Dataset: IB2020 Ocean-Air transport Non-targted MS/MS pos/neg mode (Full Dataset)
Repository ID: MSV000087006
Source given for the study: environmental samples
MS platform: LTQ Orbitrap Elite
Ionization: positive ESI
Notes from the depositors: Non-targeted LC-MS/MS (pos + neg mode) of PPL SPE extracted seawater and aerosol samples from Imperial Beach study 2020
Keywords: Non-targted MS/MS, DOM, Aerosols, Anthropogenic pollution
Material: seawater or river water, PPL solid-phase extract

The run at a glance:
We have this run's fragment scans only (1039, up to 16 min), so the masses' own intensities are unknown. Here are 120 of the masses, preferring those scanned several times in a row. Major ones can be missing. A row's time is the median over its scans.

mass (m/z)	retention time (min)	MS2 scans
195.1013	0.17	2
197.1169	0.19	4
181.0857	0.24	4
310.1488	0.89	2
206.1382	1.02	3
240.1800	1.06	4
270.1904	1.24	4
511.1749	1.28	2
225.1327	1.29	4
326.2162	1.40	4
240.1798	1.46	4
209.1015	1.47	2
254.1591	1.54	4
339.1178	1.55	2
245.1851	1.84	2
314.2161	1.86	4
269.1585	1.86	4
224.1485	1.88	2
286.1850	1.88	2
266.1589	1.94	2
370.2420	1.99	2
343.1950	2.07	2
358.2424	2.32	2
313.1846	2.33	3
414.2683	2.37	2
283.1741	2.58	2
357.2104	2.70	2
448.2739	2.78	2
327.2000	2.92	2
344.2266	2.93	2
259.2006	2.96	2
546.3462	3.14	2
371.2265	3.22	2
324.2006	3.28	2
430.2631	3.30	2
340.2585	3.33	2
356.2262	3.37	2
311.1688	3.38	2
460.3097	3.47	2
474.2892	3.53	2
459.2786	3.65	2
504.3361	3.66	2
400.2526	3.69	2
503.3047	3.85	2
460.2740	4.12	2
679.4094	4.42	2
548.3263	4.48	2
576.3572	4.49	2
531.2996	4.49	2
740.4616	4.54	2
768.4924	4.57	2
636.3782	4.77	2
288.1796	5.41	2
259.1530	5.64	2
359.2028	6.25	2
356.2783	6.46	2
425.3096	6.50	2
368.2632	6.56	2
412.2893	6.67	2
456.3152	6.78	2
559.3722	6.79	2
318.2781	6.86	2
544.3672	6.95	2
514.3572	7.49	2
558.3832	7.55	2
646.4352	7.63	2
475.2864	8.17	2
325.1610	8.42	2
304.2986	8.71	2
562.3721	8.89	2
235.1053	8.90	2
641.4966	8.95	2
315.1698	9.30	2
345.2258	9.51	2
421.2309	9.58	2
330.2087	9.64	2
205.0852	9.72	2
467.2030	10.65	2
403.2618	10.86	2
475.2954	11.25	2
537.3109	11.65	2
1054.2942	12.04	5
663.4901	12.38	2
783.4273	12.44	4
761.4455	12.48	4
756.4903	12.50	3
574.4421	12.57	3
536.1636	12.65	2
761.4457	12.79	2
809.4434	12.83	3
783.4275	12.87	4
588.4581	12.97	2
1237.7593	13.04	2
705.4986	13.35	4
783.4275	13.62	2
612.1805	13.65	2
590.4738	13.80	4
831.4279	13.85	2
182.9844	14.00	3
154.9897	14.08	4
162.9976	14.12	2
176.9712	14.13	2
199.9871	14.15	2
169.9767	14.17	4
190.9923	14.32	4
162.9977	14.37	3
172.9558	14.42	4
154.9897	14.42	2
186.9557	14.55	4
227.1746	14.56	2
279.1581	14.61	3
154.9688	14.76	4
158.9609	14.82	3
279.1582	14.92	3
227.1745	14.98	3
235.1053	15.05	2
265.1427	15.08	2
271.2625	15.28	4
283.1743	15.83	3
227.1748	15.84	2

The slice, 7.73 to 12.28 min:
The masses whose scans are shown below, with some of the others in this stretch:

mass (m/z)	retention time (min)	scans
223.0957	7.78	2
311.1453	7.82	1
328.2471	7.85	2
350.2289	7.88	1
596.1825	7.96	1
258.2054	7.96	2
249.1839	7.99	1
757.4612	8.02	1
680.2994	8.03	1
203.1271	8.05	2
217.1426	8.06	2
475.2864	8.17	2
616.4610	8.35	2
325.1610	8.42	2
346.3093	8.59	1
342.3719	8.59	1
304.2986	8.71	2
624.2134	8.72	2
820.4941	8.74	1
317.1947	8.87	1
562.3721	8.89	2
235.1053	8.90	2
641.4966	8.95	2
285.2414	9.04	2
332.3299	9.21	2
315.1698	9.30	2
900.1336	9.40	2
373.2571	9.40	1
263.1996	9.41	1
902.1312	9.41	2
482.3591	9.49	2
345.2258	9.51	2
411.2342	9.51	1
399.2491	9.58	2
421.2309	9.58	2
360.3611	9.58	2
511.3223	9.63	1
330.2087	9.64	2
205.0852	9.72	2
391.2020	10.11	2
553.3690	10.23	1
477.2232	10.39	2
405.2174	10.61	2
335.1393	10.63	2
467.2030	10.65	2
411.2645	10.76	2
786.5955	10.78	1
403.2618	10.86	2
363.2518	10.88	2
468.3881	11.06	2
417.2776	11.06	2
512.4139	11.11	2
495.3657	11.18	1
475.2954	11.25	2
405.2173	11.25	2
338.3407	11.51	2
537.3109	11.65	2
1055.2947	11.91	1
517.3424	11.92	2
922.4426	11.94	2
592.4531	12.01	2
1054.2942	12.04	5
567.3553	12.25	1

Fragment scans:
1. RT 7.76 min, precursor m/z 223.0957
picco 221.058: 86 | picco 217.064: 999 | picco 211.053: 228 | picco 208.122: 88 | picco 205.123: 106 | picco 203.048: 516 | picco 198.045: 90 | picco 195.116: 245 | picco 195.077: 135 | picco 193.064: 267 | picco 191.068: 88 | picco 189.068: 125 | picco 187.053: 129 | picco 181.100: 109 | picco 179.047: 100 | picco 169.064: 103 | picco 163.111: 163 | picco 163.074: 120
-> The ion is C12H15O4+. A better scan would help confirm this.

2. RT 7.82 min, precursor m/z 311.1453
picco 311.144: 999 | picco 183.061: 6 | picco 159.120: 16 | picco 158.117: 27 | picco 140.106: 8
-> Best ion formula, uncertain: C14H24NaO6+. Another ion of the same compound would help confirm this.

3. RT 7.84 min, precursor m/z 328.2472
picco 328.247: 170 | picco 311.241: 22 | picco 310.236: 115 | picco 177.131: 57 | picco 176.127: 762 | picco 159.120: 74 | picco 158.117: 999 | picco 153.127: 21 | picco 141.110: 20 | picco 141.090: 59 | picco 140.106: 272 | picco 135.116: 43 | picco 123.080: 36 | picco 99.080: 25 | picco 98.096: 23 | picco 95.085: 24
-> C18H33NO4, [M+H]+, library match (level 2). SMILES CC(C)CC1NC(=O)CCCCCCCC(C)OC(=O)CC1O.
Annotated peaks:
- 328.247 C18H34NO4+ (precursor)
- 310.236 C18H32NO3+ loss of H2O
- 176.127 C8H18NO3+
- 158.117 C8H16NO2+
- 140.106 C8H14NO+
- 135.116 C10H15+
- 123.080 C8H11O+

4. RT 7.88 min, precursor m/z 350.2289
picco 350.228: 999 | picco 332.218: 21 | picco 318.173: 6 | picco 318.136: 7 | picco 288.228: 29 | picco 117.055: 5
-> Appears at about the same time as scan 3, and the two masses fit one molecule, C18H33NO4, as [M+H]+ there and [M+Na]+ here. That would make the ion C18H33NNaO4+.
Annotated peaks:
- 350.228 C18H33NNaO4+ (precursor)
- 332.218 C18H31NNaO3+ loss of H2O
- 288.228 C17H31NNaO+ loss of CH2O3
- 117.055 C5H9O3+

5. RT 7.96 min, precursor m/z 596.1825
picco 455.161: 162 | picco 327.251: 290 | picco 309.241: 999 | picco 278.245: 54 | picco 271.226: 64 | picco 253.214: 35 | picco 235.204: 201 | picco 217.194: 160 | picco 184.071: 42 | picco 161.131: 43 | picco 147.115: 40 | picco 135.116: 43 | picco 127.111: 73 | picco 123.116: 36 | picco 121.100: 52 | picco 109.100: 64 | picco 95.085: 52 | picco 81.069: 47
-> Losses from the precursor: C2H8NO4P to 455.161. Small ions: 127.111 C8H15O+, 121.100 C9H13+, 109.100 C8H13+, 95.085 C7H11+. No formula scored well. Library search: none.

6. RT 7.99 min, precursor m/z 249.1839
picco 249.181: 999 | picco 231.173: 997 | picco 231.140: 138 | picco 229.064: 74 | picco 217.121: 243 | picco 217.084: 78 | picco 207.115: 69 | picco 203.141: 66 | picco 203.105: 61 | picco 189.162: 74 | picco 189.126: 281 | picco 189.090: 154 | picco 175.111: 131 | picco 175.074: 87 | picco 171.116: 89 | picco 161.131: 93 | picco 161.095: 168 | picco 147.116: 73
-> Losses from the precursor: H2O to 231.173. Formula candidates: C16H25O2+, score 0.91. The first would be C16H24O2 as [M+H]+. Assuming C16H25O2+: peaks explained: 231.173 C16H23O+, 203.141 C14H19O+, 189.162 C14H21+, 189.126 C13H17O+, 175.111 C12H15O+, 171.116 C13H15+, 161.131 C12H17+, 161.095 C11H13O+, 147.116 C11H15+. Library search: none.

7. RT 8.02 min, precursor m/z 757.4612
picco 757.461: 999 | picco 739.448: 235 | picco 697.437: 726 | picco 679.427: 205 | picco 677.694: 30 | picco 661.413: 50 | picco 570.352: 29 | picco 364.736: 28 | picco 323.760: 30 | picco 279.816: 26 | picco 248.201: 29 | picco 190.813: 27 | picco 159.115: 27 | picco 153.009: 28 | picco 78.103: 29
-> Ion C42H65N2O10+, likely [M+H]+ of C42H64N2O10; structure open. (p = 0.72).
Annotated peaks:
- 757.461 C42H65N2O10+ (precursor)
- 739.448 C42H63N2O9+ loss of H2O
- 697.437 C40H61N2O8+ loss of C2H4O2
- 679.427 C40H59N2O7+ loss of C2H6O3
Candidates for C42H64N2O10 [M+H]+, with the chance of each:
- CNCCNCC1(O)C2OC(=O)C=C2C2C(CC3(O)C2(C)CCC2C3(O)CC3CC(C(C)C4CCCC4)CCC4C(O)CCC2(C=O)C34OC(C)=O)C1O (in silico), p=0.05
- CNCCNCC1(O)C2OC(=O)C=C2C2C(CC3(OC(C)=O)C2(C)CCC2C3(O)CC3CC(C(C)C4CCCC4)CCC4C(O)CCC2(C=O)C34O)C1O (in silico), p=0.03
- CNCCNCC1(O)C2OC(=O)C=C2C2C(CC3(O)C2(C)CCC2C3(O)CC3CC(C(C)C4CCCC4)CCC4C(OC(C)=O)CCC2(C=O)C34O)C1O (in silico), p=0.03
- none of these, p=0.89

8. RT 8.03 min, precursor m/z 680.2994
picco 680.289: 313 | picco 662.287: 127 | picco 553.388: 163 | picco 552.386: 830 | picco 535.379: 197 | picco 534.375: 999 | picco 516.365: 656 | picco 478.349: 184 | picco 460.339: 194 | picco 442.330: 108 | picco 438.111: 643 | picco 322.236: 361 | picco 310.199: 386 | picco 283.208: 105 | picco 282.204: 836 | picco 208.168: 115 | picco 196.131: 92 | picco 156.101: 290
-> Losses from the precursor: H2O to 662.287. Small ions: 156.101 C8H14NO2+. No formula scored well. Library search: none.

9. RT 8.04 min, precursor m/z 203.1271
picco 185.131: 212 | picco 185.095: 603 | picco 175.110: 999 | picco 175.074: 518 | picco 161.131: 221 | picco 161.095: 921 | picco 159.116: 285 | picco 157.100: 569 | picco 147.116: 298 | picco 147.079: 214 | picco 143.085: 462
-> The ion is C10H19O4+. May be an in-source fragment.

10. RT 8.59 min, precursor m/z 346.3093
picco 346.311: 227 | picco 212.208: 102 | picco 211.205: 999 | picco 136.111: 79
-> Ion C23H40NO+, likely [M]+ of C23H40NO; structure open. (p = 0.96). Class: Benzene and substituted derivatives.
Annotated peaks:
- 346.311 C23H40NO+ (precursor)
- 211.205 C14H27O+
- 136.111 C9H14N+
Candidates for C23H40NO [M]+, with the chance of each:
- CCCCCCCCCCC(=O)CCC[N+](C)(C)Cc1ccccc1 (in silico), p=0.17
- none of these, p=0.83

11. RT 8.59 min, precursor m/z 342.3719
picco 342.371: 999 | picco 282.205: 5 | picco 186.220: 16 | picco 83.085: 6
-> The ion is C22H48NO+. (p = 0.96).
Annotated peaks:
- 342.371 C22H48NO+ (precursor)
- 186.220 C12H28N+
- 83.085 C6H11+

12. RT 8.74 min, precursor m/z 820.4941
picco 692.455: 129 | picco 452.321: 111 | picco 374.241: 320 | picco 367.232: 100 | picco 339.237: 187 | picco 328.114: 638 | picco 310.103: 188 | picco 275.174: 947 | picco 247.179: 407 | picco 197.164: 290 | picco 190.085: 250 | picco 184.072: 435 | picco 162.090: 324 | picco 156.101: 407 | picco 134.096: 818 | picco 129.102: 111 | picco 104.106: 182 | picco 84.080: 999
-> Small ions: 156.101 C8H14NO2+, 134.096 C9H12N+, 129.102 C6H13N2O+, 104.106 C5H14NO+, 84.080 C5H10N+. No formula scored well. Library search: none.

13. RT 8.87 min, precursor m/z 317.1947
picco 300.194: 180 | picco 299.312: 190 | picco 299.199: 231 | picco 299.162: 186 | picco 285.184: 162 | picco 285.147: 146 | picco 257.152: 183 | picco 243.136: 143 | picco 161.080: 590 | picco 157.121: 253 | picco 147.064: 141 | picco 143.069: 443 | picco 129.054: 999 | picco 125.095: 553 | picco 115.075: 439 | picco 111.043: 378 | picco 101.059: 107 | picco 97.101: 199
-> Ion C16H29O6+, likely [M+H]+ of C16H28O6; structure open. (p = 0.98). Class: Fatty Acyls.
Annotated peaks:
- 161.080 C7H13O4+
- 157.121 C9H17O2+
- 147.064 C6H11O4+
- 143.069 C7H11O3+
- 129.054 C6H9O3+
- 125.095 C8H13O+
- 115.075 C6H11O2+
- 111.043 C6H7O2+
- 101.059 C5H9O2+
- 97.101 C7H13+

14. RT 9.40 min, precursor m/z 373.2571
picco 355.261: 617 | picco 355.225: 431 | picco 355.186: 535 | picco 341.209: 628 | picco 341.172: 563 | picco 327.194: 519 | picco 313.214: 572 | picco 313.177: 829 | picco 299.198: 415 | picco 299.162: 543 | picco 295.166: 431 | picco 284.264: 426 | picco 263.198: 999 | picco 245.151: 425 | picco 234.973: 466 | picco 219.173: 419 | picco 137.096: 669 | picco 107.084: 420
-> Best ion formula, uncertain: C20H37O6+.

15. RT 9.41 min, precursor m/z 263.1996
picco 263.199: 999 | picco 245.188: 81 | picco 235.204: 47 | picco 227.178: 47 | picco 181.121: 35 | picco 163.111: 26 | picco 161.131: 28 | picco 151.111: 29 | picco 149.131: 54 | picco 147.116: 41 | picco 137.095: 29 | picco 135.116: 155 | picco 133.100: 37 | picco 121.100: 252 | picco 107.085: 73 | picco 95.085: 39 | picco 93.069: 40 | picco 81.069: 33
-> The ion is C17H27O2+. (p = 1.00).
Annotated peaks:
- 263.199 C17H27O2+ (precursor)
- 245.188 C17H25O+ loss of H2O
- 235.204 C16H27O+ loss of CO
- 227.178 C17H23+ loss of 2 H2O
- 181.121 C11H17O2+ loss of C6H10
- 163.111 C11H15O+
- 161.131 C12H17+
- 151.111 C10H15O+
- 149.131 C11H17+
- 147.116 C11H15+
- 137.095 C9H13O+
- 135.116 C10H15+
- 133.100 C10H13+
- 121.100 C9H13+
- 107.085 C8H11+
- 95.085 C7H11+
- 93.069 C7H9+
- 81.069 C6H9+

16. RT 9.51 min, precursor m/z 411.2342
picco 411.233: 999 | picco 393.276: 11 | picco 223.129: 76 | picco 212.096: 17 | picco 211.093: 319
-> Ion C20H36NaO7+, likely [M+Na]+ of C20H36O7; structure open. (p = 0.99).
Annotated peaks:
- 411.233 C20H36NaO7+ (precursor)
- 223.129 C11H20NaO3+
- 211.093 C9H16NaO4+

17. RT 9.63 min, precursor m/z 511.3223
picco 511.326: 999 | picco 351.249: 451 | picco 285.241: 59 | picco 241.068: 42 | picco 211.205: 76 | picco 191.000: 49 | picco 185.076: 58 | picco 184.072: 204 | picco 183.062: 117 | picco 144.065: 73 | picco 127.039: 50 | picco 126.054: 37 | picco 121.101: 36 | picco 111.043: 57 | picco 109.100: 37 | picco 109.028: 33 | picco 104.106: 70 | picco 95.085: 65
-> Small ions: 126.054 C6H8NO2+, 121.101 C9H13+, 111.043 C6H7O2+, 109.100 C8H13+, 109.028 C6H5O2+, 104.106 C5H14NO+, 95.085 C7H11+. No formula scored well. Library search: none.

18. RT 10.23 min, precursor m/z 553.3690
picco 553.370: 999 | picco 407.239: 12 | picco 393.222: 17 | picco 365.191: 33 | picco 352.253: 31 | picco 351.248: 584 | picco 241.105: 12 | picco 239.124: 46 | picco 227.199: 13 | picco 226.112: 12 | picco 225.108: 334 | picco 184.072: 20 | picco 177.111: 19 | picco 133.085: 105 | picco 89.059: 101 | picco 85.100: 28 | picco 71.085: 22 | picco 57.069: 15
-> Small ions: 133.085 C6H13O3+, 89.059 C4H9O2+. No formula scored well. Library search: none.

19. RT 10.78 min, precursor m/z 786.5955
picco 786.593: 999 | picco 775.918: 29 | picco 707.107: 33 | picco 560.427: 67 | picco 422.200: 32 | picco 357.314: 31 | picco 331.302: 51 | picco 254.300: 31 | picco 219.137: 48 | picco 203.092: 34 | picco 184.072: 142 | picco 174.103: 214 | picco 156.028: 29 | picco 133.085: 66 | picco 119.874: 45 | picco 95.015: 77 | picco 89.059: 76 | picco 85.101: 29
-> Level 3: PC 36:2 | C44H84NO8P | [M+H]+.
Annotated peaks:
- 786.593 C44H85NO8P+ (precursor)
- 219.137 C14H19O2+
- 203.092 C12H13NO2+•
- 184.072 C5H15NO4P+
- 156.028 C6H6NO4+
- 85.101 C6H13+

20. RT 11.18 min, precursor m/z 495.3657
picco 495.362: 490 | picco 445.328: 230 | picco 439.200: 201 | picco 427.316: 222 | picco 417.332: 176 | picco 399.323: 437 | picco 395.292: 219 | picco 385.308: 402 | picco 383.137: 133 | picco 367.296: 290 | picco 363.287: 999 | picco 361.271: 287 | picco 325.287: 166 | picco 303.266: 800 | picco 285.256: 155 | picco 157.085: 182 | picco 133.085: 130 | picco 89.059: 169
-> Ion C29H51O6+, likely [M+H]+ of C29H50O6; structure open. (p = 0.94).
Annotated peaks:
- 495.362 C29H51O6+ (precursor)
- 445.328 C28H45O4+
- 399.323 C27H43O2+
- 395.292 C27H39O2+
- 385.308 C26H41O2+
- 367.296 C26H39O+
- 363.287 C23H39O3+
- 361.271 C23H37O3+
- 303.266 C21H35O+
- 285.256 C21H33+
- 157.085 C8H13O3+

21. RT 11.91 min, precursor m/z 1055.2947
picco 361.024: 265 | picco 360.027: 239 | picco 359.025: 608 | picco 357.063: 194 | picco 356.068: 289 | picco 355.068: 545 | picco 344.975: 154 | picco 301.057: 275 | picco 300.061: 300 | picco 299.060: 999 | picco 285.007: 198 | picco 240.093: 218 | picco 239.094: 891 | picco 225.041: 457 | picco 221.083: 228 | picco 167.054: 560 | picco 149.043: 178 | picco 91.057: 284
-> Likely siloxane background ion. (p = 0.95)

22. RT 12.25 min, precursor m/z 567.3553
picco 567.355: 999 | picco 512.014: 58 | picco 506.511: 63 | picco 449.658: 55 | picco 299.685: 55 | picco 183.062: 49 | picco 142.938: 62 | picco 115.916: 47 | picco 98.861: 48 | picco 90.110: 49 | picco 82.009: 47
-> Best ion formula, uncertain: C33H53NaO4P+. Another ion of the same compound would help confirm this.

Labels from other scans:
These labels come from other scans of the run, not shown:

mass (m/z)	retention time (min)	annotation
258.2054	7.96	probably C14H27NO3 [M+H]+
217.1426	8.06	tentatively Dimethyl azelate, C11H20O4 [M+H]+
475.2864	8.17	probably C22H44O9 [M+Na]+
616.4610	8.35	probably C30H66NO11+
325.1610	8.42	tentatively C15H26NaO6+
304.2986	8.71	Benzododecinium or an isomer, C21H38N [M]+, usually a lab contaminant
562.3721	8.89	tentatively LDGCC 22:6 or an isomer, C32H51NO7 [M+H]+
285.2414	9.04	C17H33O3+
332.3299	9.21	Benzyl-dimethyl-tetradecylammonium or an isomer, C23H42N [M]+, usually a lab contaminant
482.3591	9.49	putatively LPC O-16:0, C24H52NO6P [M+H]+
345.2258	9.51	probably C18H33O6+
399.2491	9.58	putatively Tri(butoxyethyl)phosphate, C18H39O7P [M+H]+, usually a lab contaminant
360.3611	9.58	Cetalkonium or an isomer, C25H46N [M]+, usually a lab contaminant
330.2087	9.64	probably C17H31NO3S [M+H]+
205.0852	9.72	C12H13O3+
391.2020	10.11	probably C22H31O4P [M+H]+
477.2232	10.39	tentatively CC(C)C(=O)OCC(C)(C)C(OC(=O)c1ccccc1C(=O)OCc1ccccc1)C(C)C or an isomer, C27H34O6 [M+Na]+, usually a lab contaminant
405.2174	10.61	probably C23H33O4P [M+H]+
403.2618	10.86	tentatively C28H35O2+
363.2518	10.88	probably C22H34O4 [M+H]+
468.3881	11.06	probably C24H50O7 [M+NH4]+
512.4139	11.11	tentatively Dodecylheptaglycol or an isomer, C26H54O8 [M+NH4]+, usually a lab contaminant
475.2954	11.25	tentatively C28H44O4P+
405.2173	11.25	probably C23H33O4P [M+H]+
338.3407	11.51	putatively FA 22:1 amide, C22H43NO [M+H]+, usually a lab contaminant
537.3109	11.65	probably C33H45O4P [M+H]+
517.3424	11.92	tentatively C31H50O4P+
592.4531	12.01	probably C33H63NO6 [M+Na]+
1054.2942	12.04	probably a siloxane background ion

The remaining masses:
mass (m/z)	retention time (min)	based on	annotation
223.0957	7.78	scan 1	probably C12H15O4+
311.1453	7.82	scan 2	tentatively C14H24NaO6+
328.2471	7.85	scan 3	putatively CC(C)CC1NC(=O)CCCCCCCC(C)OC(=O)CC1O, C18H33NO4 [M+H]+
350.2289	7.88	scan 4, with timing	probably [M+Na]+ of the molecule that gives 328.2471 (putatively CC(C)CC1NC(=O)CCCCCCCC(C)OC(=O)CC1O)
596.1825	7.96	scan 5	no label
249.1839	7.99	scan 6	no label
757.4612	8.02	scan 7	probably C42H64N2O10 [M+H]+
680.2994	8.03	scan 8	no label
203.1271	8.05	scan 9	probably C10H19O4+
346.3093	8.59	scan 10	probably C23H40NO [M]+
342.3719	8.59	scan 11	C22H48NO+
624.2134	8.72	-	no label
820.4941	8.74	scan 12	no label
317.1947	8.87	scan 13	probably C16H28O6 [M+H]+
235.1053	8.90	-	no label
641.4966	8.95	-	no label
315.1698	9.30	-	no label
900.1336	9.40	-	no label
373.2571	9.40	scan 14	tentatively C20H37O6+
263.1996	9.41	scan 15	C17H27O2+
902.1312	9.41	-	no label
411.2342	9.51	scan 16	probably C20H36O7 [M+Na]+
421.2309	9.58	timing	probably [M+Na]+ of the molecule that gives 399.2491 (putatively Tri(butoxyethyl)phosphate), usually a lab contaminant
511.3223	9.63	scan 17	no label
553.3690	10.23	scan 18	no label
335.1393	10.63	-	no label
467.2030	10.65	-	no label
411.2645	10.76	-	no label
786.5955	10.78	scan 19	PC 36:2, C44H84NO8P [M+H]+
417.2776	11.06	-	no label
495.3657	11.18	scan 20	probably C29H50O6 [M+H]+
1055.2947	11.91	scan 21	probably a siloxane background ion
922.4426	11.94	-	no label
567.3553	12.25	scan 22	tentatively C33H53NaO4P+

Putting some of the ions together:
- At 7.85 min, 2 masses probably come from one molecule, putatively CC(C)CC1NC(=O)CCCCCCCC(C)OC(=O)CC1O (C18H33NO4): 328.2471 [M+H]+ and 350.2289 [M+Na]+.
- At 9.58 min, 2 masses probably come from one molecule, putatively Tri(butoxyethyl)phosphate (C18H39O7P), usually a lab contaminant: 399.2491 [M+H]+ and 421.2309 [M+Na]+.